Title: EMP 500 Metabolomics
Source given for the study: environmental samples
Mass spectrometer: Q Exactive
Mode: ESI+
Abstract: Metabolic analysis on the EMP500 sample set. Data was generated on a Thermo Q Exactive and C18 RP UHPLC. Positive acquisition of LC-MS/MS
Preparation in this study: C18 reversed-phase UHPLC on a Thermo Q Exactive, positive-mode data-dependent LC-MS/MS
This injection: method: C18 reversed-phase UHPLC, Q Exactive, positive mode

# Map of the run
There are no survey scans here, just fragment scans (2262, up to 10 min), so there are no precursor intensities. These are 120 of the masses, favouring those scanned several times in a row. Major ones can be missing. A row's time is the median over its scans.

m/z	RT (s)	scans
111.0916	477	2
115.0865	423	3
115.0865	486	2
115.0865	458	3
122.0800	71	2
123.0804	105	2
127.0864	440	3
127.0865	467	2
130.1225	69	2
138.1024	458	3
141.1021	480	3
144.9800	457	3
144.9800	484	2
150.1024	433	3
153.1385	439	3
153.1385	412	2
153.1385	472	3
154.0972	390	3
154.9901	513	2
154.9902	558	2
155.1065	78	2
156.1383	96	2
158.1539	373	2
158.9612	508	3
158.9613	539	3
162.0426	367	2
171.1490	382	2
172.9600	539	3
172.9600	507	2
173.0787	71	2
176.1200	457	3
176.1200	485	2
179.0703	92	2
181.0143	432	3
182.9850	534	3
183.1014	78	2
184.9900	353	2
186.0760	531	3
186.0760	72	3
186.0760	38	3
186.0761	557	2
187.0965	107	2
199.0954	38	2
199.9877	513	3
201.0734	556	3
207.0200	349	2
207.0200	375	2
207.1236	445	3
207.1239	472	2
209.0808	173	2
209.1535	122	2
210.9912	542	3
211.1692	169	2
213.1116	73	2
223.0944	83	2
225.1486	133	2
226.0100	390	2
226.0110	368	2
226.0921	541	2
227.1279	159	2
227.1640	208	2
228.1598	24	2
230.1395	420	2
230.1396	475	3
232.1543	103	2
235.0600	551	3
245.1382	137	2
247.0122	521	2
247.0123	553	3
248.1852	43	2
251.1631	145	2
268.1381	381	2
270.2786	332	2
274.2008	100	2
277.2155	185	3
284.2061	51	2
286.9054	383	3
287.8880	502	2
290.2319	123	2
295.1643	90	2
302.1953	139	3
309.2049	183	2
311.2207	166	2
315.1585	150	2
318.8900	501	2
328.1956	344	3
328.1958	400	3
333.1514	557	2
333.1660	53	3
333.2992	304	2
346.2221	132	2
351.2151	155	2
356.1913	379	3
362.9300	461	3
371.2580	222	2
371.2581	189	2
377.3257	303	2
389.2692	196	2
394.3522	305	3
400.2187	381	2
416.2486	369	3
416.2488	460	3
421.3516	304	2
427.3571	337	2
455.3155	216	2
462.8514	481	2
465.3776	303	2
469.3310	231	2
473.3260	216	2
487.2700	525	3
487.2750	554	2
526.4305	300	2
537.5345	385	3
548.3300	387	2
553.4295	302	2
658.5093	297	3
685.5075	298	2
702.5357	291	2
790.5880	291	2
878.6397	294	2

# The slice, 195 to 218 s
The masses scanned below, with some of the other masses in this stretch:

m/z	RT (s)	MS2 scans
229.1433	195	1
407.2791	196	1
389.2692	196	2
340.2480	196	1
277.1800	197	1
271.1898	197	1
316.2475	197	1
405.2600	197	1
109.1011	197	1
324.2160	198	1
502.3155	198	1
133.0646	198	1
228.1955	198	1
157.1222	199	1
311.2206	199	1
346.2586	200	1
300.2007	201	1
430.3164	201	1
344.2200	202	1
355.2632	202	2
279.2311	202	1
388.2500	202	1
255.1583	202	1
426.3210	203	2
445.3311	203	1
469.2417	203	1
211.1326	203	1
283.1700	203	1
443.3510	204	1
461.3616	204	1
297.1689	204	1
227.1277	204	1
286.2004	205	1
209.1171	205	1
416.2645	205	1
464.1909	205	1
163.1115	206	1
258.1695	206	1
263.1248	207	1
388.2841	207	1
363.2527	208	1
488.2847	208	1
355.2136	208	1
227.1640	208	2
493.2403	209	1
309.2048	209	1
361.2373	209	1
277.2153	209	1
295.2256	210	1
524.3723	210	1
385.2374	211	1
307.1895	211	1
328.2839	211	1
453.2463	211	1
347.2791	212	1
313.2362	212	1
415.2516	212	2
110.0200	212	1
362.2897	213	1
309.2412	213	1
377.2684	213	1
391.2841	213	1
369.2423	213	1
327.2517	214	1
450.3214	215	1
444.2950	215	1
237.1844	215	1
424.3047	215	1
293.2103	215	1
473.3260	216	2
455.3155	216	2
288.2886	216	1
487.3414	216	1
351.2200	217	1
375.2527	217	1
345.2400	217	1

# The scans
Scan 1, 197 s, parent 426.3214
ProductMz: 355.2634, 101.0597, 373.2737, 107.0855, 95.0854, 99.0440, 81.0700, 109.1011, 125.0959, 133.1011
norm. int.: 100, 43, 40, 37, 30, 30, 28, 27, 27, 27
C24H44NO5+; most likely C24H40O5 as [M+NH4]+. No structure assigned. Estimated probability 0.92.
Ranked candidates for C24H40O5 [M+NH4]+:
- CC=C(C)C1CC=C(C)CCCC(C)C(O)C(C)C(=O)C(C)(C)C(O)CC(=O)O1 (7%)
- Muricholic acid, CC(CCC(=O)O)C1CCC2C3C(O)C(O)C4CC(O)CCC4(C)C3CCC12C (6%)
- cholic acid, CC(CCC(=O)O)C1CCC2C3C(O)CC4CC(O)CCC4(C)C3CC(O)C12C (5%)
- none of these (82%)
Peaks:
- 373.2737 = C24H37O3+ (2 H2O + NH3 lost)
- 355.2634 = C24H35O2+
- 133.1011 = C10H13+
- 125.0959 = C8H13O+
- 109.1011 = C8H13+
- 107.0855 = C8H11+
- 101.0597 = C5H9O2+
- 99.0440 = C5H7O2+
- 95.0854 = C7H11+
- 81.0700 = C6H9+

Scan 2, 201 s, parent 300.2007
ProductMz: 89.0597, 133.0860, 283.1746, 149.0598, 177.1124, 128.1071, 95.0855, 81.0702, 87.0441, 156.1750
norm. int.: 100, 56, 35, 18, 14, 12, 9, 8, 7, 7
Best ion formula, uncertain: C12H30NO7+. Estimated probability 0.68.
Ranked candidates for C12H26O7 [M+NH4]+:
- Hexaethylene glycol, OCCOCCOCCOCCOCCOCCO (26%)
- none of these (74%)
Peaks:
- 283.1746 = C12H27O7+ (NH3 lost)
- 156.1750 = C10H22N+
- 149.0598 = C9H9O2+
- 133.0860 = C6H13O3+
- 128.1071 = C7H14NO+
- 95.0855 = C7H11+
- 89.0597 = C4H9O2+
- 87.0441 = C4H7O2+
- 81.0702 = C6H9+

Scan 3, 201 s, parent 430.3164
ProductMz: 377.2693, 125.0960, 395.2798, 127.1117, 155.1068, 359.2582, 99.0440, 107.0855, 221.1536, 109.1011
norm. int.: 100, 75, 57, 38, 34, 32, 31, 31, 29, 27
C23H44NO6+; most likely C23H40O6 as [M+NH4]+. No structure assigned. Estimated probability 0.90.
Peaks:
- 395.2798 = C23H39O5+ (H2O + NH3 lost)
- 377.2693 = C23H37O4+ (2 H2O + NH3 lost)
- 359.2582 = C23H35O3+
- 221.1536 = C14H21O2+
- 155.1068 = C9H15O2+
- 127.1117 = C8H15O+
- 125.0960 = C8H13O+
- 109.1011 = C8H13+
- 107.0855 = C8H11+
- 99.0440 = C5H7O2+

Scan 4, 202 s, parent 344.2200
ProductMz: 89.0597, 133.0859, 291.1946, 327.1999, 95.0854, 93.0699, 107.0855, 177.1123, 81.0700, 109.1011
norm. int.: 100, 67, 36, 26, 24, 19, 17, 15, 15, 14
Best ion formula, uncertain: C21H30NO3+. A better scan would help confirm this. Estimated probability 0.73.
Peaks:
- 291.1946 = C18H27O3+ (C3H3N lost)
- 109.1011 = C8H13+
- 107.0855 = C8H11+
- 95.0854 = C7H11+
- 93.0699 = C7H9+
- 81.0700 = C6H9+

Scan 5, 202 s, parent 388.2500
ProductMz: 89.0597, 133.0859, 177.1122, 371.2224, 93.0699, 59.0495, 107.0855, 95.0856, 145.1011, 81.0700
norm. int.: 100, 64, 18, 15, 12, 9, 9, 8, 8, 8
Best ion formula, uncertain: C23H34NO4+. A better scan would help confirm this. Estimated probability 0.71.
Peaks:
- 371.2224 = C23H31O4+ (NH3 lost)
- 145.1011 = C11H13+
- 107.0855 = C8H11+
- 95.0856 = C7H11+
- 93.0699 = C7H9+
- 81.0700 = C6H9+
- 59.0495 = C3H7O+

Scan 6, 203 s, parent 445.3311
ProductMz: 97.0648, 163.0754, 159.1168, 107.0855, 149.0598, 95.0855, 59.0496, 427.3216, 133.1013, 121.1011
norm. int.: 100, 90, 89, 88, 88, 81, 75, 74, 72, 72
The ion is C28H45O4+. Estimated probability 1.00.
Peaks:
- 427.3216 = C28H43O3+ (H2O lost)
- 163.0754 = C10H11O2+
- 159.1168 = C12H15+
- 149.0598 = C9H9O2+
- 133.1013 = C10H13+
- 121.1011 = C9H13+
- 107.0855 = C8H11+
- 97.0648 = C6H9O+
- 95.0855 = C7H11+
- 59.0496 = C3H7O+

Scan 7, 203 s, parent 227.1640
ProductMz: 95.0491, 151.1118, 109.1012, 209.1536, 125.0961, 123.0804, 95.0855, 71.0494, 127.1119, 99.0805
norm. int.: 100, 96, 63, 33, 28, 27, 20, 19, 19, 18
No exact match. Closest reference: FA 18:3;O ([M+H]+ 295.2268), shifted by -68.0626 (-C5H8). So [M+H]+ of C13H22O3. The scaffold is a hypothesis.
Peaks:
- 209.1536 = C13H21O2+ (H2O lost)
- 151.1118 = C10H15O+ (C3H8O2 lost)
- 125.0961 = C8H13O+ (C5H10O2 lost)
- 123.0804 = C8H11O+ (C5H12O2 lost)
- 109.1012 = C8H13+ (C5H10O3 lost)
- 99.0805 = C6H11O+ (C7H12O2 lost)
- 95.0855 = C7H11+ (C6H12O3 lost)
- 95.0491 = C6H7O+ (C7H16O2 lost)

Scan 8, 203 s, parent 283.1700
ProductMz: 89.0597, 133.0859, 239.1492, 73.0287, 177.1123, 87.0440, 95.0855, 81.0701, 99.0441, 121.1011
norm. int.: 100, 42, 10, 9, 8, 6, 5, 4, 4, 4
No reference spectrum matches. No confident formula. Small ions: 133.0859 C6H13O3+, 89.0597 C4H9O2+, 87.0440 C4H7O2+, 73.0287 C3H5O2+. Often a marker: 133.0859 (polyethylene glycol unit), 89.0597 (polyethylene glycol unit); isomers are possible.

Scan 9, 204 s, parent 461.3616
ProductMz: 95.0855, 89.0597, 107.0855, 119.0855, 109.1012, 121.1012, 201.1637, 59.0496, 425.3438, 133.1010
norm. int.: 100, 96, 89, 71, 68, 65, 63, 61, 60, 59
C29H49O4+; most likely C29H48O4 as [M+H]+. No structure assigned. Estimated probability 0.88.
Peaks:
- 201.1637 = C15H21+
- 133.1010 = C10H13+
- 121.1012 = C9H13+
- 119.0855 = C9H11+
- 109.1012 = C8H13+
- 107.0855 = C8H11+
- 95.0855 = C7H11+
- 59.0496 = C3H7O+

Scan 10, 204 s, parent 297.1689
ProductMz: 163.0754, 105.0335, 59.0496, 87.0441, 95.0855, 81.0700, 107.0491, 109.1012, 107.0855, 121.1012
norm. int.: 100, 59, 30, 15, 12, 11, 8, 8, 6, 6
C16H25O5+; most likely C16H24O5 as [M+H]+. No structure assigned. Estimated probability 0.92.
Ranked candidates for C16H24O5 [M+H]+:
- CC(CO)OCC(C)OCC(C)OC(=O)c1ccccc1 (19%)
- 2-[2-(2-hydroxypropoxy)propoxy]propyl benzoate, CC(O)COC(C)COC(C)COC(=O)c1ccccc1 (5%)
- none of these (76%)
Peaks:
- 163.0754 = C10H11O2+ (C6H14O3 lost)
- 121.1012 = C9H13+ (C7H12O5 lost)
- 109.1012 = C8H13+ (C8H12O5 lost)
- 107.0855 = C8H11+ (C8H14O5 lost)
- 107.0491 = C7H7O+ (C9H18O4 lost)
- 105.0335 = C7H5O+ (C9H20O4 lost)
- 95.0855 = C7H11+
- 87.0441 = C4H7O2+
- 81.0700 = C6H9+
- 59.0496 = C3H7O+

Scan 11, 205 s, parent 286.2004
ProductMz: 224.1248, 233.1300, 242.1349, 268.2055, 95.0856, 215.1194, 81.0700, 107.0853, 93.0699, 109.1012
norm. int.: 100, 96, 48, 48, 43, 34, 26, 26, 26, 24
Best ion formula, uncertain: C15H28NO4+. A better scan would help confirm this. Estimated probability 0.79.
Peaks:
- 109.1012 = C8H13+ (C7H15NO4 lost)
- 107.0853 = C8H11+ (C7H17NO4 lost)
- 95.0856 = C7H11+ (C8H17NO4 lost)
- 93.0699 = C7H9+ (C8H19NO4 lost)
- 81.0700 = C6H9+

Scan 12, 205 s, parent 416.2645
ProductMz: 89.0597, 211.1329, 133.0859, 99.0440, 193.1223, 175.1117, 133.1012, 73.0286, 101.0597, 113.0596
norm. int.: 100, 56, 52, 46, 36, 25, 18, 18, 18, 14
C21H38NO7+; most likely C21H34O7 as [M+NH4]+. No structure assigned. Estimated probability 0.92.
Peaks:
- 211.1329 = C12H19O3+
- 193.1223 = C12H17O2+
- 175.1117 = C12H15O+
- 133.1012 = C10H13+
- 133.0859 = C6H13O3+
- 113.0596 = C6H9O2+
- 101.0597 = C5H9O2+
- 99.0440 = C5H7O2+
- 89.0597 = C4H9O2+
- 73.0286 = C3H5O2+

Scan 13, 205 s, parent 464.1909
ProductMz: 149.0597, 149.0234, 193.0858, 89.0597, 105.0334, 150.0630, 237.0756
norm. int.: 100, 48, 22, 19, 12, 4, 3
C23H30NO9+; most likely C23H26O9 as [M+NH4]+. No structure assigned. Estimated probability 0.99. Class: Benzene and substituted derivatives.
Ranked candidates for C23H26O9 [M+NH4]+:
- O=C(OCCOCCOC(=O)c1ccccc1C(=O)OCCOCCO)c1ccccc1 (in silico) (23%)
- none of these (77%)
Peaks:
- 193.0858 = C11H13O3+
- 149.0597 = C9H9O2+
- 149.0234 = C8H5O3+
- 105.0334 = C7H5O+
- 89.0597 = C4H9O2+

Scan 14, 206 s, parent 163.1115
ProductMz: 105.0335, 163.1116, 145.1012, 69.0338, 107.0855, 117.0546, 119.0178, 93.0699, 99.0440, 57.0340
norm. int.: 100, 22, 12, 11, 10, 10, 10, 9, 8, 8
The ion is C11H15O+. Estimated probability 1.00.
Peaks:
- 163.1116 = precursor
- 145.1012 = C11H13+ (H2O lost)
- 107.0855 = C8H11+ (C3H4O lost)
- 105.0335 = C7H5O+ (C4H10 lost)
- 93.0699 = C7H9+ (C4H6O lost)
- 69.0338 = C4H5O+ (C7H10 lost)
- 57.0340 = C3H5O+ (C8H10 lost)

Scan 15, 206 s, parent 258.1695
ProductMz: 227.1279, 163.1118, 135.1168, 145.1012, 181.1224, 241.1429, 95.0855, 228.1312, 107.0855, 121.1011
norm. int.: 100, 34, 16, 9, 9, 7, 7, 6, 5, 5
The ion is C13H24NO4+. Estimated probability 1.00.
Peaks:
- 241.1429 = C13H21O4+ (NH3 lost)
- 227.1279 = C12H19O4+ (CH5N lost)
- 181.1224 = C11H17O2+ (C2H7NO2 lost)
- 163.1118 = C11H15O+
- 145.1012 = C11H13+
- 135.1168 = C10H15+ (C3H9NO4 lost)
- 121.1011 = C9H13+ (C4H11NO4 lost)
- 107.0855 = C8H11+ (C5H13NO4 lost)
- 95.0855 = C7H11+ (C6H13NO4 lost)

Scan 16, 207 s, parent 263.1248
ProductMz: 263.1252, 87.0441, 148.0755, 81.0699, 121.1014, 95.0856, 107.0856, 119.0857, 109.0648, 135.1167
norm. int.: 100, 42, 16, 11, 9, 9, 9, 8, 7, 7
C13H20NaO4+; most likely C13H20O4 as [M+Na]+. No structure assigned. A better scan would help confirm this. Estimated probability 0.84.
Peaks:
- 263.1252 = precursor
- 135.1167 = C10H15+ (C3H5NaO4 lost)
- 121.1014 = C9H13+ (C4H7NaO4 lost)
- 119.0857 = C9H11+ (C4H9NaO4 lost)
- 109.0648 = C7H9O+ (C6H11NaO3 lost)
- 107.0856 = C8H11+ (C5H9NaO4 lost)
- 95.0856 = C7H11+ (C6H9NaO4 lost)
- 87.0441 = C4H7O2+ (C9H13NaO2 lost)
- 81.0699 = C6H9+ (C7H11NaO4 lost)

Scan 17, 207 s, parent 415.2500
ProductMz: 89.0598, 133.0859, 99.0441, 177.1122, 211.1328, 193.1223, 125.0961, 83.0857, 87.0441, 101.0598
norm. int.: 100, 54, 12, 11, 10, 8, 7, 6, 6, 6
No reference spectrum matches. Tentative formulas, best first: C22H39O5S+ 0.49. Small ions: 133.0859 C6H13O3+, 125.0961 C8H13O+, 101.0598 C5H9O2+, 99.0441 C5H7O2+, 89.0598 C4H9O2+, 87.0441 C4H7O2+, 83.0857 C6H11+. Often a marker: 133.0859 (polyethylene glycol unit), 89.0598 (polyethylene glycol unit); isomers are possible.

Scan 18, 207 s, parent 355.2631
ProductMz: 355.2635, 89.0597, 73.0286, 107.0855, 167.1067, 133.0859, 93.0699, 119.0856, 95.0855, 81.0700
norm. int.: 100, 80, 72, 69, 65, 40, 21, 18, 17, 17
The ion is C24H35O2+. Estimated probability 1.00.
Peaks:
- 355.2635 = precursor
- 167.1067 = C10H15O2+ (C14H20 lost)
- 119.0856 = C9H11+
- 107.0855 = C8H11+
- 95.0855 = C7H11+
- 93.0699 = C7H9+
- 81.0700 = C6H9+
- 73.0286 = C3H5O2+

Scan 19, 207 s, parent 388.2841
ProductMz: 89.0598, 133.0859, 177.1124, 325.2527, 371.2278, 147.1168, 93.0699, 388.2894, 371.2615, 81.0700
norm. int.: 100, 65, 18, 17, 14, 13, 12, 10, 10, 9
Best ion formula, uncertain: C24H38NO3+. Estimated probability 0.63.
Peaks:
- 325.2527 = C23H33O+ (CH5NO2 lost)
- 147.1168 = C11H15+
- 93.0699 = C7H9+
- 81.0700 = C6H9+

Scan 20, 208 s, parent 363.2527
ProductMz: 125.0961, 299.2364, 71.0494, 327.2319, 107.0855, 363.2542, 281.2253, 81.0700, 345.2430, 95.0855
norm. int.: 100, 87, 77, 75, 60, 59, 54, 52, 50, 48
The ion is C22H35O4+. Estimated probability 0.99.
Peaks:
- 363.2542 = precursor
- 345.2430 = C22H33O3+ (H2O lost)
- 327.2319 = C22H31O2+ (2 H2O lost)
- 299.2364 = C21H31O+ (CH2O2 + H2O lost)
- 281.2253 = C21H29+
- 125.0961 = C8H13O+
- 107.0855 = C8H11+
- 95.0855 = C7H11+
- 81.0700 = C6H9+
- 71.0494 = C4H7O+

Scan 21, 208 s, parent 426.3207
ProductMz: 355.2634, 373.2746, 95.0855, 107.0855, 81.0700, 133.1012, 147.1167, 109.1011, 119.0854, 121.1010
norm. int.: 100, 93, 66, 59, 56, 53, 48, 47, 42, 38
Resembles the [M+NH4]+ spectrum of 12-Ketolithocholic acid (CC(CCC(=O)O)C1CCC2C3CCC4CC(O)CCC4(C)C3CC(=O)C12C, m/z 408.3108); the precursor differs by +H2O. Ion formula C24H44NO5+. Treat the relationship as a lead only.
Peaks:
- 373.2746 = C24H37O3+ (2 H2O + NH3 lost)
- 355.2634 = C24H35O2+
- 147.1167 = C11H15+
- 133.1012 = C10H13+
- 121.1010 = C9H13+
- 119.0854 = C9H11+
- 109.1011 = C8H13+
- 107.0855 = C8H11+
- 95.0855 = C7H11+
- 81.0700 = C6H9+

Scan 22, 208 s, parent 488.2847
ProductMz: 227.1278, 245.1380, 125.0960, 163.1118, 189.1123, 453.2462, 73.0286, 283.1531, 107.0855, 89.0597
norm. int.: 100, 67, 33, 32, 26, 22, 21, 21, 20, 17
C24H42NO9+; most likely C24H38O9 as [M+NH4]+. No structure assigned. This ion alone may not settle the call. Estimated probability 0.75.
Peaks:
- 283.1531 = C15H23O5+
- 245.1380 = C12H21O5+
- 227.1278 = C12H19O4+
- 189.1123 = C9H17O4+
- 163.1118 = C11H15O+
- 125.0960 = C8H13O+
- 107.0855 = C8H11+
- 89.0597 = C4H9O2+
- 73.0286 = C3H5O2+

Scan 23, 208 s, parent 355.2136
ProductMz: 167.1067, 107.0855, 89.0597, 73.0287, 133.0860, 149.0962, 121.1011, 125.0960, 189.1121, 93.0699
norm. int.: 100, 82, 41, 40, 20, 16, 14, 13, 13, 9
Best ion formula, uncertain: C19H31O6+. Estimated probability 0.64.
Peaks:
- 189.1121 = C9H17O4+ (C10H14O2 lost)
- 167.1067 = C10H15O2+ (C9H16O4 lost)
- 149.0962 = C10H13O+
- 133.0860 = C6H13O3+
- 125.0960 = C8H13O+
- 121.1011 = C9H13+
- 107.0855 = C8H11+
- 93.0699 = C7H9+
- 89.0597 = C4H9O2+
- 73.0287 = C3H5O2+

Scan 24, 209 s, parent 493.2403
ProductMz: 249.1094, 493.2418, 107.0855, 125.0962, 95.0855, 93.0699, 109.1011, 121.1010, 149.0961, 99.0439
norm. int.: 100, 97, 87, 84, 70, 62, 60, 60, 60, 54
Appears at about the same time as scan 22, and the two masses fit one molecule, C24H38O9, as [M+NH4]+ there and [M+Na]+ here. The ion is then C24H38NaO9+.
Peaks:
- 493.2418 = precursor
- 249.1094 = C12H18NaO4+
- 149.0961 = C10H13O+
- 125.0962 = C8H13O+
- 121.1010 = C9H13+
- 109.1011 = C8H13+
- 107.0855 = C8H11+
- 99.0439 = C5H7O2+
- 95.0855 = C7H11+
- 93.0699 = C7H9+

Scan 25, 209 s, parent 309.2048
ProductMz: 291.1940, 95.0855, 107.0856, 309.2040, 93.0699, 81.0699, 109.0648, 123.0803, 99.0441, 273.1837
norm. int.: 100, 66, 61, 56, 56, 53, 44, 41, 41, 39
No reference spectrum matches. No confident formula. Neutral losses: H2O to 291.1940, 2 H2O to 273.1837. Small ions: 123.0803 C8H11O+, 109.0648 C7H9O+, 107.0856 C8H11+, 99.0441 C5H7O2+, 95.0855 C7H11+, 93.0699 C7H9+, 81.0699 C6H9+.

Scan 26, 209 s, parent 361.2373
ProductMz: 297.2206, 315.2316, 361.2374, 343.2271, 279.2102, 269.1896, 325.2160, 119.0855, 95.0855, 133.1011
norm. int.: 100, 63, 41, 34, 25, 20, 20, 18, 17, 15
C22H33O4+; most likely C22H32O4 as [M+H]+. No structure assigned. Estimated probability 0.95.
Ranked candidates for C22H32O4 [M+H]+:
- CC(C(=O)O)C1CCC2C3CCC4CC5CCC4(C)C3(O5)C(=O)CC12C (19%)
- CC(C(=O)O)C1CCC2C3CCC4CC(=O)CCC4(C)C3C(=O)CC12C (6%)
- CC(C(=O)O)C1CCC2C3CCC4CC(O)CCC4(C)C3=CC(=O)C12C (5%)
- none of these (70%)
Peaks:
- 361.2374 = precursor
- 343.2271 = C22H31O3+ (H2O lost)
- 325.2160 = C22H29O2+ (2 H2O lost)
- 315.2316 = C21H31O2+ (CH2O2 lost)
- 297.2206 = C21H29O+ (CH2O2 + H2O lost)
- 279.2102 = C21H27+
- 269.1896 = C19H25O+ (C3H8O3 lost)
- 133.1011 = C10H13+
- 119.0855 = C9H11+
- 95.0855 = C7H11+

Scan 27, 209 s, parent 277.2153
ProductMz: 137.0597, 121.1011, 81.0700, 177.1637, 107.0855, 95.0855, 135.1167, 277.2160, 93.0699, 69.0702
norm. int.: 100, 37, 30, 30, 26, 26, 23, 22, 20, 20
Level 4: C18H29O2+.
Peaks:
- 277.2160 = precursor
- 177.1637 = C13H21+ (C5H8O2 lost)
- 137.0597 = C8H9O2+ (C10H20 lost)
- 135.1167 = C10H15+ (C8H14O2 lost)
- 121.1011 = C9H13+ (C9H16O2 lost)
- 107.0855 = C8H11+ (C10H18O2 lost)
- 95.0855 = C7H11+ (C11H18O2 lost)
- 93.0699 = C7H9+ (C11H20O2 lost)
- 81.0700 = C6H9+ (C12H20O2 lost)
- 69.0702 = C5H9+

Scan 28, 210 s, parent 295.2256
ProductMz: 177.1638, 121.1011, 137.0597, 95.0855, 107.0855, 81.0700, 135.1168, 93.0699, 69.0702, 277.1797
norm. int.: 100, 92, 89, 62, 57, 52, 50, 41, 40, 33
The ion is C18H31O3+. Estimated probability 1.00.
Peaks:
- 177.1638 = C13H21+ (C5H10O3 lost)
- 137.0597 = C8H9O2+ (C10H22O lost)
- 135.1168 = C10H15+ (C8H16O3 lost)
- 121.1011 = C9H13+ (C9H18O3 lost)
- 107.0855 = C8H11+ (C10H20O3 lost)
- 95.0855 = C7H11+
- 93.0699 = C7H9+
- 81.0700 = C6H9+
- 69.0702 = C5H9+

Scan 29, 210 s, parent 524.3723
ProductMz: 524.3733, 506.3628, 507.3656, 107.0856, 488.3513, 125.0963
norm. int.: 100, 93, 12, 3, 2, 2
Best ion formula, uncertain: C26H55NO7P+. A better scan would help confirm this. Estimated probability 0.56.
Peaks:
- 524.3733 = precursor
- 506.3628 = C26H53NO6P+ (H2O lost)

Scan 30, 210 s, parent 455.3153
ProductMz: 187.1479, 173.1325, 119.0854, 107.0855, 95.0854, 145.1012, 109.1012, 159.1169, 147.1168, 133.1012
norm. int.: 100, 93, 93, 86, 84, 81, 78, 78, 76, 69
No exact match. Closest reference: enoxolone, CC1(C(=O)O)CCC2(C)CCC3(C)C(=CC(=O)C4C5(C)CCC(O)C(C)(C)C5CCC43C)C2C1 ([M+H-H2O]+ 453.3363), shifted by +1.9793 (+O -CH2). That gives C29H43O4+. The scaffold is a hypothesis.
Peaks:
- 187.1479 = C14H19+
- 173.1325 = C13H17+
- 159.1169 = C12H15+
- 147.1168 = C11H15+
- 145.1012 = C11H13+
- 133.1012 = C10H13+
- 119.0854 = C9H11+
- 109.1012 = C8H13+
- 107.0855 = C8H11+
- 95.0854 = C7H11+

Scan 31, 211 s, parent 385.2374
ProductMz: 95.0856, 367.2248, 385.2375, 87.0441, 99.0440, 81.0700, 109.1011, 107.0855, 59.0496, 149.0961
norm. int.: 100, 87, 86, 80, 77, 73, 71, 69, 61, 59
The ion is C24H33O4+. Estimated probability 0.97.
Peaks:
- 385.2375 = precursor
- 149.0961 = C10H13O+
- 109.1011 = C8H13+
- 107.0855 = C8H11+
- 99.0440 = C5H7O2+
- 95.0856 = C7H11+
- 87.0441 = C4H7O2+
- 81.0700 = C6H9+
- 59.0496 = C3H7O+

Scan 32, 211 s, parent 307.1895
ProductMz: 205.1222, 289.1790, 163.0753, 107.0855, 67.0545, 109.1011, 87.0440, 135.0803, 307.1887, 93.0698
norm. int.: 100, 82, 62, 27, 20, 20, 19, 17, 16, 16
Tentatively the lipid FA 18:5;O2 (C18H26O4, [M+H]+). Estimated probability 0.67.
Peaks:
- 307.1887 = precursor
- 289.1790 = C18H25O3+ (H2O lost)
- 205.1222 = C13H17O2+ (C5H10O2 lost)
- 163.0753 = C10H11O2+ (C8H16O2 lost)
- 135.0803 = C9H11O+ (C9H16O3 lost)
- 109.1011 = C8H13+ (C10H14O4 lost)
- 107.0855 = C8H11+
- 93.0698 = C7H9+
- 87.0440 = C4H7O2+
- 67.0545 = C5H7+

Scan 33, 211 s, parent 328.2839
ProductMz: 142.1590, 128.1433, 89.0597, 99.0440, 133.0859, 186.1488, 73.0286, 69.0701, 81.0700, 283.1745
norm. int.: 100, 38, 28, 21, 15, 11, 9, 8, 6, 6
Best ion formula, uncertain: C19H38NO3+. Estimated probability 0.90.
Peaks:
- 186.1488 = C10H20NO2+ (C9H18O lost)
- 99.0440 = C5H7O2+
- 81.0700 = C6H9+
- 73.0286 = C3H5O2+
- 69.0701 = C5H9+

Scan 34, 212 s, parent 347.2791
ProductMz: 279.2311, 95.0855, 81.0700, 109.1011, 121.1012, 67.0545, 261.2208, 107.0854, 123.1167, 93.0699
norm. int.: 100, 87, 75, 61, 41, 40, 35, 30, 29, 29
C19H39O5+; most likely C19H38O5 as [M+H]+. No structure assigned. Estimated probability 0.97. Class: Fatty Acyls.
Ranked candidates for C19H38O5 [M+H]+:
- methyl 9,10,18-trihydroxyoctadecanoate, COC(=O)CCCCCCCC(O)C(O)CCCCCCCCO (4%)
- 9,18-dihydroxy-10-methoxyoctadecanoic acid, COC(CCCCCCCCO)C(O)CCCCCCCC(=O)O (4%)
- 10,18-dihydroxy-9-methoxyoctadecanoic acid, COC(CCCCCCCC(=O)O)C(O)CCCCCCCCO (4%)
- none of these (88%)
Peaks:
- 279.2311 = C18H31O2+
- 261.2208 = C18H29O+
- 123.1167 = C9H15+
- 121.1012 = C9H13+
- 109.1011 = C8H13+
- 107.0854 = C8H11+
- 95.0855 = C7H11+
- 93.0699 = C7H9+
- 81.0700 = C6H9+
- 67.0545 = C5H7+

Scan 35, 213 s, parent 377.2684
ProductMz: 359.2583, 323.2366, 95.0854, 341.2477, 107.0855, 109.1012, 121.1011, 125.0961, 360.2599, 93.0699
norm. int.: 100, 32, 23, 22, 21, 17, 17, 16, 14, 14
The ion is C23H37O4+. Estimated probability 1.00.
Peaks:
- 359.2583 = C23H35O3+ (H2O lost)
- 341.2477 = C23H33O2+ (2 H2O lost)
- 323.2366 = C23H31O+ (3 H2O lost)
- 125.0961 = C8H13O+
- 121.1011 = C9H13+
- 109.1012 = C8H13+
- 107.0855 = C8H11+
- 95.0854 = C7H11+
- 93.0699 = C7H9+

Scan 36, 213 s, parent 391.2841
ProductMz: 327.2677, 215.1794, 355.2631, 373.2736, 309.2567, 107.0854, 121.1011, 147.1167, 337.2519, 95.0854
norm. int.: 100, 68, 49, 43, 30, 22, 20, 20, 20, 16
[M+H]+ of 12-Ketolithocholic acid (C24H38O4); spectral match. C12(C)C(=O)CC3C(CCC4CC(O)CCC43C)C1CCC2C(C)CCC(=O)O.
Peaks:
- 373.2736 = C24H37O3+ (H2O lost)
- 355.2631 = C24H35O2+ (2 H2O lost)
- 337.2519 = C24H33O+ (3 H2O lost)
- 327.2677 = C23H35O+ (CH2O2 + H2O lost)
- 309.2567 = C23H33+
- 215.1794 = C16H23+ (C8H16O4 lost)
- 147.1167 = C11H15+
- 121.1011 = C9H13+
- 107.0854 = C8H11+
- 95.0854 = C7H11+

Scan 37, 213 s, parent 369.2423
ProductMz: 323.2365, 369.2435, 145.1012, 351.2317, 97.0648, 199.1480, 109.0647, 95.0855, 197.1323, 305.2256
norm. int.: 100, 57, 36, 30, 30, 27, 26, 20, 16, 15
The ion is C24H33O3+. Estimated probability 1.00.
Ranked candidates for C24H34O4 [M+H-H2O]+:
- 3,12-Dioxochol-4-en-24-oic Acid, CC(CCC(=O)O)C1CCC2C3CCC4=CC(=O)CCC4(C)C3CC(=O)C12C (17%)
- none of these (83%)
Peaks:
- 369.2435 = precursor
- 351.2317 = C24H31O2+ (H2O lost)
- 323.2365 = C23H31O+ (CH2O2 lost)
- 305.2256 = C23H29+ (CH2O2 + H2O lost)
- 199.1480 = C15H19+ (C9H14O3 lost)
- 197.1323 = C15H17+ (C9H16O3 lost)
- 145.1012 = C11H13+
- 109.0647 = C7H9O+
- 97.0648 = C6H9O+
- 95.0855 = C7H11+

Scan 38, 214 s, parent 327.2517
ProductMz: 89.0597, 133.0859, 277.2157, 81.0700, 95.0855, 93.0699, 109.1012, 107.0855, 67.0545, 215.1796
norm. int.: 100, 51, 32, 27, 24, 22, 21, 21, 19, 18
C19H35O4+; most likely C19H34O4 as [M+H]+. No structure assigned. Estimated probability 0.86.
Peaks:
- 277.2157 = C18H29O2+
- 215.1796 = C16H23+
- 109.1012 = C8H13+
- 107.0855 = C8H11+
- 95.0855 = C7H11+
- 93.0699 = C7H9+
- 81.0700 = C6H9+
- 67.0545 = C5H7+

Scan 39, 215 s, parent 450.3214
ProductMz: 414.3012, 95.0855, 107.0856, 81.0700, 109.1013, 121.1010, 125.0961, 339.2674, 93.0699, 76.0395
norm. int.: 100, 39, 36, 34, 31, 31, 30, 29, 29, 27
C26H43NO5, [M+H]+: Glycoursodeoxycholic acid or an isomer (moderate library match). CC(CCC(=O)NCC(=O)O)C1CCC2C3C(O)CC4CC(O)CCC4(C)C3CCC12C Alternative with the same formula: glycodeoxycholic acid (CC(CCC(=O)NCC(=O)O)C1CCC2C3CCC4CC(O)CCC4(C)C3CC(O)C12C).
Peaks:
- 414.3012 = C26H40NO3+ (2 H2O lost)
- 339.2674 = C24H35O+
- 121.1010 = C9H13+
- 109.1013 = C8H13+
- 107.0856 = C8H11+
- 95.0855 = C7H11+
- 93.0699 = C7H9+
- 81.0700 = C6H9+
- 76.0395 = C2H6NO2+

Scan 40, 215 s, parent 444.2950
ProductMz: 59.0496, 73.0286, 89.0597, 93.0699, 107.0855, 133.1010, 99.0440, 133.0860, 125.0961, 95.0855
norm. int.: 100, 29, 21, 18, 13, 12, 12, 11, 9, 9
C23H42NO7+; most likely C23H38O7 as [M+NH4]+. No structure assigned. Estimated probability 0.95.
Peaks:
- 133.1010 = C10H13+
- 133.0860 = C6H13O3+
- 125.0961 = C8H13O+
- 107.0855 = C8H11+
- 99.0440 = C5H7O2+
- 95.0855 = C7H11+
- 93.0699 = C7H9+
- 89.0597 = C4H9O2+
- 73.0286 = C3H5O2+
- 59.0496 = C3H7O+

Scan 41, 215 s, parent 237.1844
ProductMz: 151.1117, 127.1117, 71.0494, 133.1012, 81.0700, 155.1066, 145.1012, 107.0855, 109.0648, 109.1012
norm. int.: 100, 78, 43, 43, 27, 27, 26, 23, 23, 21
The ion is C15H25O2+. Estimated probability 1.00.
Peaks:
- 155.1066 = C9H15O2+ (C6H10 lost)
- 151.1117 = C10H15O+ (C5H10O lost)
- 133.1012 = C10H13+ (C5H12O2 lost)
- 127.1117 = C8H15O+ (C7H10O lost)
- 109.1012 = C8H13+ (C7H12O2 lost)
- 109.0648 = C7H9O+ (C8H16O lost)
- 107.0855 = C8H11+ (C7H14O2 lost)
- 81.0700 = C6H9+ (C9H16O2 lost)
- 71.0494 = C4H7O+ (C11H18O lost)

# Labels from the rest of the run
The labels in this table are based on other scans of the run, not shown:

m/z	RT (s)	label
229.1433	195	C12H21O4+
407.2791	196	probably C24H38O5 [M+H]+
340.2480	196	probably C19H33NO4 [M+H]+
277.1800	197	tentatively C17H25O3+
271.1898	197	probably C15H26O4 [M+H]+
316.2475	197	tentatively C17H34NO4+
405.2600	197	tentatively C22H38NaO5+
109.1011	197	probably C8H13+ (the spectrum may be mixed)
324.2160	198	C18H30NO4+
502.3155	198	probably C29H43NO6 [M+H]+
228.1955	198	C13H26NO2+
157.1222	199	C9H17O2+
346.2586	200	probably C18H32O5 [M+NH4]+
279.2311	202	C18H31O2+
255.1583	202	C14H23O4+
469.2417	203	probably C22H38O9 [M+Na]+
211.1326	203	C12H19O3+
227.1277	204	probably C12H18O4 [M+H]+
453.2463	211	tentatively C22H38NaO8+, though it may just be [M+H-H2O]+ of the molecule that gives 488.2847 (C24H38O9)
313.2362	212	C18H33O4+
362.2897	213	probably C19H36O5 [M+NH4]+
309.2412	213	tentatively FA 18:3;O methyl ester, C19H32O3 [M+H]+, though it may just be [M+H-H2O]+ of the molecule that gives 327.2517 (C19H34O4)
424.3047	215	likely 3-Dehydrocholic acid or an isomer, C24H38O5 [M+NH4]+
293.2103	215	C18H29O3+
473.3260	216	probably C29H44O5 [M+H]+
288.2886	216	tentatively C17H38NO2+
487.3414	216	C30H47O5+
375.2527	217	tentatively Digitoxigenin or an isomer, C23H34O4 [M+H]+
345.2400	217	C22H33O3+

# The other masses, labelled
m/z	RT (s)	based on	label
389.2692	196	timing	probably [M+H-H2O]+ of the molecule that gives 407.2791 (C24H38O5)
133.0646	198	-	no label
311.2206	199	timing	probably [M+H-H2O]+ of the molecule that gives 346.2586 (C18H32O5)
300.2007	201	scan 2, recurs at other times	tentatively C12H30NO7+ (perhaps background, or a peak's tail)
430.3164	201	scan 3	probably C23H40O6 [M+NH4]+
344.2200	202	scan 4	tentatively C21H30NO3+
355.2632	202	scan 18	C24H35O2+
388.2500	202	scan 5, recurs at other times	tentatively C23H34NO4+ (perhaps background, or a peak's tail)
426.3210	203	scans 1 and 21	probably C24H40O5 [M+NH4]+
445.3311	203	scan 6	C28H45O4+
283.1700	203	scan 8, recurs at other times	no label (perhaps background, or a peak's tail)
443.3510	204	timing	probably [M+H-H2O]+ of the molecule that gives 461.3616 (C29H48O4)
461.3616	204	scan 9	probably C29H48O4 [M+H]+
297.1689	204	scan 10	probably C16H24O5 [M+H]+
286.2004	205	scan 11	tentatively C15H28NO4+
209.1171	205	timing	probably [M+H-H2O]+ of the molecule that gives 227.1277 (C12H18O4)
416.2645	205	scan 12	probably C21H34O7 [M+NH4]+
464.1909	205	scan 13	probably C23H26O9 [M+NH4]+
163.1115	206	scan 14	C11H15O+
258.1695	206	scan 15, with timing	probably [M+NH4]+ of the molecule that gives 263.1248 (C13H20O4)
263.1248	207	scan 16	probably C13H20O4 [M+Na]+
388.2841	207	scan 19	tentatively C24H38NO3+
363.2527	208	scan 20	C22H35O4+
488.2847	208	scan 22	probably C24H38O9 [M+NH4]+
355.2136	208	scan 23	tentatively C19H31O6+
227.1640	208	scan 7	probably C13H22O3 [M+H]+
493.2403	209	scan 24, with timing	probably [M+Na]+ of the molecule that gives 488.2847 (C24H38O9)
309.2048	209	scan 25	no label
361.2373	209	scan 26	probably C22H32O4 [M+H]+
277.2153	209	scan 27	C18H29O2+
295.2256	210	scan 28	C18H31O3+
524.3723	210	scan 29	tentatively C26H55NO7P+
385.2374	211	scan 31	C24H33O4+
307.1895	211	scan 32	tentatively FA 18:5;O2, C18H26O4 [M+H]+
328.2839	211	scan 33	tentatively C19H38NO3+
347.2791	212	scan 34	probably C19H38O5 [M+H]+
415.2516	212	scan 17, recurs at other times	no label (perhaps background, or a peak's tail)
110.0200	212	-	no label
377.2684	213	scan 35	C23H37O4+
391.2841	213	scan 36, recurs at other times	putatively 12-Ketolithocholic acid, C24H38O4 [M+H]+ (perhaps background, or a peak's tail)
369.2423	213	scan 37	C24H33O3+
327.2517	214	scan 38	probably C19H34O4 [M+H]+
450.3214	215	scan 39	tentatively Glycoursodeoxycholic acid or an isomer, C26H43NO5 [M+H]+
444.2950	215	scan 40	probably C23H38O7 [M+NH4]+
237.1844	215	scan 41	C15H25O2+
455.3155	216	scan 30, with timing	probably [M+H-H2O]+ of the molecule that gives 473.3260 (C29H44O5)
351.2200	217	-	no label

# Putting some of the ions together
- At 196 s, 2 masses probably come from one molecule, C24H38O5: 407.2791 [M+H]+ and 389.2692 [M+H-H2O]+.
- At 200 s, 2 masses probably come from one molecule, C18H32O5: 346.2586 [M+NH4]+ and 311.2206 [M+H-H2O]+.
- At 204 s, 2 masses probably come from one molecule, C29H48O4: 461.3616 [M+H]+ and 443.3510 [M+H-H2O]+.
- At 204 s, 2 masses probably come from one molecule, C12H18O4: 227.1277 [M+H]+ and 209.1171 [M+H-H2O]+.
- At 207 s, 2 masses probably come from one molecule, C13H20O4: 263.1248 [M+Na]+ and 258.1695 [M+NH4]+.
- At 208 s, 2 masses probably come from one molecule, C24H38O9: 488.2847 [M+NH4]+ and 493.2403 [M+Na]+.
- At 216 s, 2 masses probably come from one molecule, C29H44O5: 473.3260 [M+H]+ and 455.3155 [M+H-H2O]+.